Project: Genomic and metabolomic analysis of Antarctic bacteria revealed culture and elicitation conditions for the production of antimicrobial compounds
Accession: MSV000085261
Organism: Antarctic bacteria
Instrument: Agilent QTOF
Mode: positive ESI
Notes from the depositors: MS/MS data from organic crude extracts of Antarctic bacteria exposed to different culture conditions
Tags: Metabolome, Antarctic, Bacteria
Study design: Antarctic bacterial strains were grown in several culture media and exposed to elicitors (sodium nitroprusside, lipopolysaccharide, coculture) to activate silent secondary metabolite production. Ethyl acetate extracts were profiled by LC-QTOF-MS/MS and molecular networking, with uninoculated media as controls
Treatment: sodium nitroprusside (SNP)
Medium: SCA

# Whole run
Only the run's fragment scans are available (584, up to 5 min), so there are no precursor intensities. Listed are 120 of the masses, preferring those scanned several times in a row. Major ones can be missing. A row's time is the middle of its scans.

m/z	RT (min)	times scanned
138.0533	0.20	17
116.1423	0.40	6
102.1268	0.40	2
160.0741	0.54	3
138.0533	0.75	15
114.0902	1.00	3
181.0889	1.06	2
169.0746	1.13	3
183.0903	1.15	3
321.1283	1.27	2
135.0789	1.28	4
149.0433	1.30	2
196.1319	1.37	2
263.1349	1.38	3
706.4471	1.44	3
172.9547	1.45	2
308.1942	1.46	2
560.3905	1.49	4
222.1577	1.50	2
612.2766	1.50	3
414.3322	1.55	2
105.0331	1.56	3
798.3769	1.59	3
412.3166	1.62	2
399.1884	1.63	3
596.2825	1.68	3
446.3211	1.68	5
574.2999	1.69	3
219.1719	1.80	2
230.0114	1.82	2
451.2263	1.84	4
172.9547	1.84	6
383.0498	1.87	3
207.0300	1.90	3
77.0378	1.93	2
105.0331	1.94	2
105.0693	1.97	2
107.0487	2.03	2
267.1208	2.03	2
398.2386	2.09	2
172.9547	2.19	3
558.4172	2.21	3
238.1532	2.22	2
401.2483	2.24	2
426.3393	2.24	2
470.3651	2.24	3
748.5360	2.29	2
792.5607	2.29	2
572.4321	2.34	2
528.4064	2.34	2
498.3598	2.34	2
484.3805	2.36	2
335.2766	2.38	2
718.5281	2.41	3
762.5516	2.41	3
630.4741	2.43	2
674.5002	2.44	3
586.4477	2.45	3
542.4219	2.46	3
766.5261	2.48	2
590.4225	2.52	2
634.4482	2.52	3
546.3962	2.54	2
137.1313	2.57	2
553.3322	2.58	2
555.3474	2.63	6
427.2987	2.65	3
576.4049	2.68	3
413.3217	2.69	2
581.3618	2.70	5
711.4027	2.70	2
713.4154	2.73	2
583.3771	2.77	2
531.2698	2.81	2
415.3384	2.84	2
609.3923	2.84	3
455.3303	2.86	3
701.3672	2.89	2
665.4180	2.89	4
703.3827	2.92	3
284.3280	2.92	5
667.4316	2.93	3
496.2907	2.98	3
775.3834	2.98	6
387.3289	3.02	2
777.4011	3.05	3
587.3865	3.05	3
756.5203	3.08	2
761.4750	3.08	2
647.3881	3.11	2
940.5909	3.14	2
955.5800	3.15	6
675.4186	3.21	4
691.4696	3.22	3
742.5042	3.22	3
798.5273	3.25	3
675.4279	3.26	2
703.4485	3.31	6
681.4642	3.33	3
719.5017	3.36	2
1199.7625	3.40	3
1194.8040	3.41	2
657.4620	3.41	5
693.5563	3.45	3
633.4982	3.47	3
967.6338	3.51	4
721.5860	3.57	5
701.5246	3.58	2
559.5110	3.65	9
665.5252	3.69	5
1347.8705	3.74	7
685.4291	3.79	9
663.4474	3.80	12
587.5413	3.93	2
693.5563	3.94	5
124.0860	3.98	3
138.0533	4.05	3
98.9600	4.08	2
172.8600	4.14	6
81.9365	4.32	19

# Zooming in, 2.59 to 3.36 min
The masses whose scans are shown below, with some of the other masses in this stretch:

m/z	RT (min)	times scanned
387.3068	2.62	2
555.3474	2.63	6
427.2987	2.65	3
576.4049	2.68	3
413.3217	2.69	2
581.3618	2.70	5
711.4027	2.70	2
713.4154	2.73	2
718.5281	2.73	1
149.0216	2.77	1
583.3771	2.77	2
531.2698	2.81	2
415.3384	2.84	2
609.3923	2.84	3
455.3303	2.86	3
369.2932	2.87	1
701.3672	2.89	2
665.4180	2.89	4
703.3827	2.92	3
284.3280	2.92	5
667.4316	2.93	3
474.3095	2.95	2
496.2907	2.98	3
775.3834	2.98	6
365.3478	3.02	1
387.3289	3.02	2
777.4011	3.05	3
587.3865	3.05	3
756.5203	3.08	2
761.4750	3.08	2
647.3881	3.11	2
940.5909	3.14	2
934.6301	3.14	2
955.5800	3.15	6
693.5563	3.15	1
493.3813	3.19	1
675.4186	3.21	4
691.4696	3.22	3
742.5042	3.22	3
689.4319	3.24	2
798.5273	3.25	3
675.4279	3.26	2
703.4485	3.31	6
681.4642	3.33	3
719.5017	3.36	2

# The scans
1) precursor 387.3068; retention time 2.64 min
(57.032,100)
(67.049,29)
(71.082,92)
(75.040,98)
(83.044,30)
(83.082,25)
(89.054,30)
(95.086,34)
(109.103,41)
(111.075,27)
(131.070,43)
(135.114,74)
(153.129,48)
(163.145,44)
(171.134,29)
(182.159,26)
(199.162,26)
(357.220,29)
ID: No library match. No formula scored well. Low-mass fragments fit 95.086 C7H11+, 57.032 C3H5O+.

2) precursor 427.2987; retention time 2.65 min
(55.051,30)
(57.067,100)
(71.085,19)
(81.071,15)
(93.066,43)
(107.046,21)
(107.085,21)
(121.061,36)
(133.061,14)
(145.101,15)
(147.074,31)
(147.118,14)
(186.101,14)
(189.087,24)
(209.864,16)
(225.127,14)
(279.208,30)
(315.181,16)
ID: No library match. No formula scored well. Low-mass fragments fit 81.071 C6H9+, 71.085 C5H11+.

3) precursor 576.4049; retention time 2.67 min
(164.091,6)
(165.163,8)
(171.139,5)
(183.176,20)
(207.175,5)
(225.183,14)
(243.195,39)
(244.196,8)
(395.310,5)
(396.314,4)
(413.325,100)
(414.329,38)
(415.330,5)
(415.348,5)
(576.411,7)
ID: C30H58NO9+; most likely C30H54O9 as [M+NH4]+. No structure assigned. A better scan would help confirm this.
Annotated peaks: 164.091 C6H14NO4+; 165.163 C12H21+; 171.139 C10H19O2+; 207.175 C14H23O+; 225.183 C14H25O2+; 243.195 C14H27O3+; 413.325 C24H45O5+; 576.411 precursor

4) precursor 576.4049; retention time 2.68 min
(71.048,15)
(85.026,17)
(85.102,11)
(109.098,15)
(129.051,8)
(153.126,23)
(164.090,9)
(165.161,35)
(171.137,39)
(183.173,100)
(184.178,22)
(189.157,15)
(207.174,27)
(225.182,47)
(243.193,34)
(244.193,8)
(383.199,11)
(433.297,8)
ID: C30H58NO9+; most likely C30H54O9 as [M+NH4]+. No structure assigned.
Annotated peaks: 71.048 C4H7O+; 85.026 C4H5O2+; 85.102 C6H13+; 153.126 C10H17O+; 164.090 C6H14NO4+; 171.137 C10H19O2+; 183.173 C12H23O+; 207.174 C14H23O+; 225.182 C14H25O2+; 243.193 C14H27O3+
Possible structures for C30H54O9 [M+NH4]+ (probability): 0.14 CCCCCCC=CCCCC(CC(=O)OC(CCCCCCC)CC(=O)O)OC1OC(C)C(O)C(O)C1O; 0.86 none of these

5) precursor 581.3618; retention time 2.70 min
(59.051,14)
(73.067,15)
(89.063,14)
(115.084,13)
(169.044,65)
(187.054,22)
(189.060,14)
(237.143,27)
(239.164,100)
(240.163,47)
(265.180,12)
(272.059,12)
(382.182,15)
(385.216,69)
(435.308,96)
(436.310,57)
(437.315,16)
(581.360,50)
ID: Comes out with scan 3, and the two masses fit one molecule, C30H54O9, as [M+NH4]+ there and [M+Na]+ here. So this ion is probably C30H54NaO9+.
Annotated peaks: 59.051 C3H7O+; 237.143 C12H22NaO3+; 239.164 C14H23O3+; 265.180 C16H25O3+; 385.216 C18H34NaO7+; 581.360 precursor
Possible structures for C30H54O9 [M+Na]+ (probability): 0.12 CCCCCCCC=CC(CC(=O)O)OC(=O)CC(CCCCCCCCC)OC1OC(C)C(O)C(O)C1O (in silico); 0.05 CCCCCCC=CCCCC(CC(=O)OC(CCCCCCC)CC(=O)O)OC1OC(C)C(O)C(O)C1O; 0.83 none of these

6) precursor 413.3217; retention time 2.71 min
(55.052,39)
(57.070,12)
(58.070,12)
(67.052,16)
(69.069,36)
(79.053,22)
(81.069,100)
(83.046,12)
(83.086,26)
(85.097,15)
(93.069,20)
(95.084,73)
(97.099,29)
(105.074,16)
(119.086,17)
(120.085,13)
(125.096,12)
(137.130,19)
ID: Tentative composition C24H45O5+. A better scan would help confirm this.
Annotated peaks: 55.052 C4H7+; 57.070 C4H9+; 69.069 C5H9+; 79.053 C6H7+; 81.069 C6H9+; 83.086 C6H11+; 93.069 C7H9+; 95.084 C7H11+; 119.086 C9H11+; 125.096 C8H13O+

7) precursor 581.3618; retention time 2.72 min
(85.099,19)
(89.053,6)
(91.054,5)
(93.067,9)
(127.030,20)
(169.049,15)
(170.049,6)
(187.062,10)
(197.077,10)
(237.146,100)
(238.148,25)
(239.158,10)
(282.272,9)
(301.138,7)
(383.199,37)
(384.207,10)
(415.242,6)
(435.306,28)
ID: Appears at about the same time as scan 3, and the two masses fit one molecule, C30H54O9, as [M+NH4]+ there and [M+Na]+ here. So this ion is probably C30H54NaO9+.
Annotated peaks: 85.099 C6H13+; 91.054 C7H7+; 169.049 C8H9O4+; 197.077 C8H14NaO4+; 383.199 C18H32NaO7+; 435.306 C24H44NaO5+
Possible structures for C30H54O9 [M+Na]+ (probability): 0.12 CCCCCCCC=CC(CC(=O)O)OC(=O)CC(CCCCCCCCC)OC1OC(C)C(O)C(O)C1O (in silico); 0.05 CCCCCCC=CCCCC(CC(=O)OC(CCCCCCC)CC(=O)O)OC1OC(C)C(O)C(O)C1O; 0.83 none of these

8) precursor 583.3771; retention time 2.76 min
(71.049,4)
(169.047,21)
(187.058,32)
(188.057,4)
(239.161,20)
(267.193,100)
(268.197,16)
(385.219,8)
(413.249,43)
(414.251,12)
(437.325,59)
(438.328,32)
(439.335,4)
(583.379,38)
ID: C30H56NaO9+; most likely C30H56O9 as [M+Na]+. No structure assigned. Likely class: Fatty Acyls.
Annotated peaks: 71.049 C4H7O+; 169.047 C6H10NaO4+; 439.335 C24H48NaO5+; 583.379 precursor
Possible structures for C30H56O9 [M+Na]+ (probability): 0.14 CCCCCCCCCCCC(CC(=O)OC(CCCCCCC)CC(=O)O)OC1OC(C)C(O)C(O)C1O; 0.13 CCCCCCCCCC(CC(=O)O)OC(=O)CC(CCCCCCCCC)OC1OC(C)C(O)C(O)C1O; 0.03 CCCCCCCCCCCC(CC(=O)O)OC(=O)CC(CCCCCCC)OC1OC(C)C(O)C(O)C1O (in silico); 0.70 none of these

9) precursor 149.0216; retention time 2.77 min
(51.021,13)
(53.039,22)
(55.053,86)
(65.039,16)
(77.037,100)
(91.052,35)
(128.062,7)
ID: Tentative composition C8H5O3+. A better scan would help confirm this.

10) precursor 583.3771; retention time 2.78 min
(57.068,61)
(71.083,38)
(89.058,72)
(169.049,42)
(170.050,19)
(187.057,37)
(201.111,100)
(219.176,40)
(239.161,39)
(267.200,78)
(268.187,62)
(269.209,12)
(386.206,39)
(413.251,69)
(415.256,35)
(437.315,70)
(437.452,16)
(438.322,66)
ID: Composition C30H56NaO9+; not identified further. A better scan would help confirm this.

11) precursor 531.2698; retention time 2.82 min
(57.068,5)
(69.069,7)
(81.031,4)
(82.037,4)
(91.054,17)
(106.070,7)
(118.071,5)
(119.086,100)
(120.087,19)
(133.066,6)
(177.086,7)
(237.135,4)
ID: Tentative composition C28H39N2O8+. Another ion of the same compound would help confirm this.
Annotated peaks: 57.068 C4H9+; 69.069 C5H9+; 91.054 C7H7+; 119.086 C9H11+; 133.066 C9H9O+; 177.086 C6H13N2O4+

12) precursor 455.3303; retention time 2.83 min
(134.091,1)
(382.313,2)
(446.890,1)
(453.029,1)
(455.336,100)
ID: Tentative composition C24H48NaO6+. A better scan would help confirm this.

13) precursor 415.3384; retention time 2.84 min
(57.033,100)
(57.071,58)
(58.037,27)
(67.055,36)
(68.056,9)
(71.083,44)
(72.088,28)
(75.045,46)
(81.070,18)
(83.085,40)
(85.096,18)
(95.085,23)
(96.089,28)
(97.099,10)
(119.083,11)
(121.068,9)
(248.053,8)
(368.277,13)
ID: C24H47O5+; most likely C24H46O5 as [M+H]+. No structure assigned. A better scan would help confirm this.
Annotated peaks: 57.033 C3H5O+; 57.071 C4H9+; 67.055 C5H7+; 75.045 C3H7O2+; 81.070 C6H9+; 83.085 C6H11+; 95.085 C7H11+

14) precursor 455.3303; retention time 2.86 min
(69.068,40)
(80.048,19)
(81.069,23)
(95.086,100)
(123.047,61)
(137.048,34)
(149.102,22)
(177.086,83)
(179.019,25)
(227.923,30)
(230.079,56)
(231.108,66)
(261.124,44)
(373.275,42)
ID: Tentative composition C24H48NaO6+. A better scan would help confirm this. Some main peaks are unassigned, so the spectrum may be mixed.

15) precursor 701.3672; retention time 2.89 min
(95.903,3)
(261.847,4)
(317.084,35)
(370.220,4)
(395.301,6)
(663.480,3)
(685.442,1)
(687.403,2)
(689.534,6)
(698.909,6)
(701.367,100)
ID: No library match. Candidate ion formulas, none certain: C42H53O9+ 0.10.

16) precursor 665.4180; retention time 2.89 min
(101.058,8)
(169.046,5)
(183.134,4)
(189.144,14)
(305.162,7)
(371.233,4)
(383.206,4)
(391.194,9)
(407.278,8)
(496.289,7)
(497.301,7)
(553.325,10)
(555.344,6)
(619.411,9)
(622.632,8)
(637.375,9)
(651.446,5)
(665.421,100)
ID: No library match. No formula scored well. Precursor loses CH2O2 to 619.411.

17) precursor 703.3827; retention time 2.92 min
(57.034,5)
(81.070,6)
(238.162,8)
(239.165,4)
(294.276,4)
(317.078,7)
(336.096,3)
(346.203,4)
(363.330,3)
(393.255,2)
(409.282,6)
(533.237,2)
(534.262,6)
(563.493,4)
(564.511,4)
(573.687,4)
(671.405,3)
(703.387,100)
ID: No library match. No formula scored well. Low-mass fragments fit 81.070 C6H9+, 57.034 C3H5O+.

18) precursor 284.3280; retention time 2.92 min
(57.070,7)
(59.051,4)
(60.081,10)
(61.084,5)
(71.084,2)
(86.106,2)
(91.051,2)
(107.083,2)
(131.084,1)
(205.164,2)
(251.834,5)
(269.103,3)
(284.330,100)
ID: Tentative composition C19H42N+.

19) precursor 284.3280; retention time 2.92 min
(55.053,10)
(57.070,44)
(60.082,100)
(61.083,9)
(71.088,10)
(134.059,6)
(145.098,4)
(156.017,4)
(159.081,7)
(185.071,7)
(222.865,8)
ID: Likely cetrimonium, CCCCCCCCCCCCCCCC[N+](C)(C)C or a close isomer (C19H42N, [M]+). Likely class: Organonitrogen compounds. A better scan would help confirm this.
Annotated peaks: 55.053 C4H7+; 57.070 C4H9+; 60.082 C3H10N+

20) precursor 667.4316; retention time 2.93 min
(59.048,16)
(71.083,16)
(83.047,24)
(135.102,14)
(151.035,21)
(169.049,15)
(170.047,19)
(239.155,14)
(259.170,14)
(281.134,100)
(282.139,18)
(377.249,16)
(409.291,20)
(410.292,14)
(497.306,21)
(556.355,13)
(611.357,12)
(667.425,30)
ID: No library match. No formula scored well. Low-mass fragments fit 59.048 C3H7O+.

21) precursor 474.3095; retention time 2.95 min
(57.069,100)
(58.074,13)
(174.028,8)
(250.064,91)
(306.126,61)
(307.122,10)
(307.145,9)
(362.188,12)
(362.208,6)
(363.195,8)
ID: C28H45NO3P+; most likely C28H44NO3P as [M+H]+. No structure assigned. Likely class: Benzene and substituted derivatives.
Annotated peaks: 57.069 C4H9+; 306.126 C16H21NO3P+; 307.145 C17H24O3P+; 362.188 C20H29NO3P+
Possible structures for C28H44NO3P [M+H]+ (probability): 0.18 CC(C)(C)c1ccc(OP(N)(=O)Oc2ccc(C(C)(C)C)cc2C(C)(C)C)c(C(C)(C)C)c1 (in silico); 0.82 none of these

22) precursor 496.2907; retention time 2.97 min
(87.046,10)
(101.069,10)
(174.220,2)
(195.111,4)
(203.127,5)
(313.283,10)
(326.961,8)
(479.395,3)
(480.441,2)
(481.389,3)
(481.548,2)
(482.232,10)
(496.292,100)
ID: Appears at about the same time as scan 21, and together they fit one molecule, C28H44NO3P, as [M+H]+ there and [M+Na]+ here. That would make the ion C28H44NNaO3P+.

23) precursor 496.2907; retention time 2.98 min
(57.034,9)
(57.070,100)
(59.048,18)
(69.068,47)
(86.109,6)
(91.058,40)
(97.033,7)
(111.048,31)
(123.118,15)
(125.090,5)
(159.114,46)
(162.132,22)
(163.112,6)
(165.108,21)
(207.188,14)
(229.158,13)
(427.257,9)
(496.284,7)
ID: Appears at about the same time as scan 21, and the two masses fit one molecule, C28H44NO3P, as [M+H]+ there and [M+Na]+ here. So this ion is probably C28H44NNaO3P+.
Annotated peaks: 57.070 C4H9+; 69.068 C5H9+; 123.118 C9H15+

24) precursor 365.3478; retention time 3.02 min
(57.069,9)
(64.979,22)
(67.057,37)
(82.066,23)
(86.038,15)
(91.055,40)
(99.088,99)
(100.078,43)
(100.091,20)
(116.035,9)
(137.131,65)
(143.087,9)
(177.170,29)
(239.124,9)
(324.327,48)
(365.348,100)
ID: Tentative composition C23H45N2O+. A better scan would help confirm this.

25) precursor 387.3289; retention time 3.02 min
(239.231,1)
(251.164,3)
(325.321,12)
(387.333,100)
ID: Tentative composition C23H44N2NaO+. Another ion of the same compound would help confirm this.
Annotated peaks: 325.321 C20H41N2O+; 387.333 precursor

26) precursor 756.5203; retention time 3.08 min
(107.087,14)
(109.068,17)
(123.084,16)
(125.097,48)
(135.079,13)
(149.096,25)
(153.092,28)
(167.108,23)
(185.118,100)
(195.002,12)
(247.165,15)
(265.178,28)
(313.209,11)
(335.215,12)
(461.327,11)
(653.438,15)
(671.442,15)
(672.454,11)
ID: Tentative composition C41H75NO9P+. A better scan would help confirm this.
Annotated peaks: 107.087 C8H11+; 125.097 C8H13O+; 135.079 C9H11O+; 149.096 C10H13O+; 153.092 C9H13O2+; 185.118 C10H17O3+; 265.178 C16H25O3+; 461.327 C28H45O5+; 671.442 C40H64O6P+; 672.454 C36H67NO8P+

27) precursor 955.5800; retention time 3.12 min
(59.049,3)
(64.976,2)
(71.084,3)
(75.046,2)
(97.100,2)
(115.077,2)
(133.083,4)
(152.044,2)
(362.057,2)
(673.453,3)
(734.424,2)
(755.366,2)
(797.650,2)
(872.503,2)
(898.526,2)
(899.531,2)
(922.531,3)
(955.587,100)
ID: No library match. No formula scored well. Low-mass fragments fit 97.100 C7H13+, 71.084 C5H11+, 59.049 C3H7O+.

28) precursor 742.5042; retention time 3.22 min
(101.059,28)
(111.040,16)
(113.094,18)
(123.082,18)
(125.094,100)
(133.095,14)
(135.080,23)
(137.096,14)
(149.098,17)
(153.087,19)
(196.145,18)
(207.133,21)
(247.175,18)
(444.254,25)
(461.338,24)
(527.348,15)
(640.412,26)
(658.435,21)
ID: Tentative composition C40H72NO11+.
Annotated peaks: 101.059 C5H9O2+; 135.080 C9H11O+; 137.096 C9H13O+; 658.435 C38H60NO8+

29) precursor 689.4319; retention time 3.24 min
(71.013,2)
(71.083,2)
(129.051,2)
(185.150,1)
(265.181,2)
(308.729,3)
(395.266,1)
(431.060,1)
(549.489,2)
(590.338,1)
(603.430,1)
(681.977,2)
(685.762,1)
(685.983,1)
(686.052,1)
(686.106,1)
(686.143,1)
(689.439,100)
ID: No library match. No formula scored well. Precursor loses C3H2O3 to 603.430. Low-mass fragments fit 71.013 C3H3O2+.

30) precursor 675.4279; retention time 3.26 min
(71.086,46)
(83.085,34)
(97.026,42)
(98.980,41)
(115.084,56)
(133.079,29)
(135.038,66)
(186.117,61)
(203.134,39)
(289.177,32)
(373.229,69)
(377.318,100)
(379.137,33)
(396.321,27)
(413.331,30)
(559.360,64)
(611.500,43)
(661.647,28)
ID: Tentative composition C40H60NaO7+. A better scan would help confirm this.

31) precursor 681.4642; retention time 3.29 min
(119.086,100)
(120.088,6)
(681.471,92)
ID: Tentative composition C35H70O10P+.
Annotated peaks: 119.086 C9H11+; 681.471 precursor

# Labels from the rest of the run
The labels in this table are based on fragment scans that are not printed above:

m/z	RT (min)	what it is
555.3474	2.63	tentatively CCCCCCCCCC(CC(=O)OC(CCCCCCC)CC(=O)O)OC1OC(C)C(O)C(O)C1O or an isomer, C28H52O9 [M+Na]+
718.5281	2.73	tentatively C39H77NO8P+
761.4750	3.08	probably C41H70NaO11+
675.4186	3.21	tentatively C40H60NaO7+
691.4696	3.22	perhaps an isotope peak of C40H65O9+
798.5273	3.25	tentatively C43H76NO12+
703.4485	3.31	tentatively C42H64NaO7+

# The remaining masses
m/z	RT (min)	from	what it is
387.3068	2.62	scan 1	no label
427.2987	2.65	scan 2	no label
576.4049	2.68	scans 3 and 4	probably C30H54O9 [M+NH4]+
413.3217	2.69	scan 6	tentatively C24H45O5+
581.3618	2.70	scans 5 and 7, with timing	probably [M+Na]+ of the molecule that gives 576.4049 (C30H54O9)
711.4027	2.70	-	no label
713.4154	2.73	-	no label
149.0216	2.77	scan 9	tentatively C8H5O3+
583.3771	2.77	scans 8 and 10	probably C30H56O9 [M+Na]+
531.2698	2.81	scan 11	tentatively C28H39N2O8+
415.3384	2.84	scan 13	probably C24H46O5 [M+H]+
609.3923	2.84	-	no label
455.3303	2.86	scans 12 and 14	tentatively C24H48NaO6+
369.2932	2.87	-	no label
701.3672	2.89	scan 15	no label
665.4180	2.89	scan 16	no label
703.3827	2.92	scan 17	no label
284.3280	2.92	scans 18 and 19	likely cetrimonium or an isomer, C19H42N [M]+, usually a lab contaminant
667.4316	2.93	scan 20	no label
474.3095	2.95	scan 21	probably C28H44NO3P [M+H]+
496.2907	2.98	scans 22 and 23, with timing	probably [M+Na]+ of the molecule that gives 474.3095 (C28H44NO3P)
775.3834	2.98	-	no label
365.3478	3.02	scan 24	tentatively C23H45N2O+
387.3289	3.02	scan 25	tentatively C23H44N2NaO+
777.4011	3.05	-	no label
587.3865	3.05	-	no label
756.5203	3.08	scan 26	tentatively C41H75NO9P+
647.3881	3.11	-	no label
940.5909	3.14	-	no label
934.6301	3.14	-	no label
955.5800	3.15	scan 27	no label
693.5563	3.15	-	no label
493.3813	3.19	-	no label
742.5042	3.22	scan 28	tentatively C40H72NO11+
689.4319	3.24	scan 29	no label
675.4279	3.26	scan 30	tentatively C40H60NaO7+
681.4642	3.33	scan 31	tentatively C35H70O10P+
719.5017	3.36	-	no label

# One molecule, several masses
- At 2.68 min, 2 masses probably come from one molecule, C30H54O9: 576.4049 [M+NH4]+ and 581.3618 [M+Na]+.
- At 2.95 min, 2 masses probably come from one molecule, C28H44NO3P: 474.3095 [M+H]+ and 496.2907 [M+Na]+.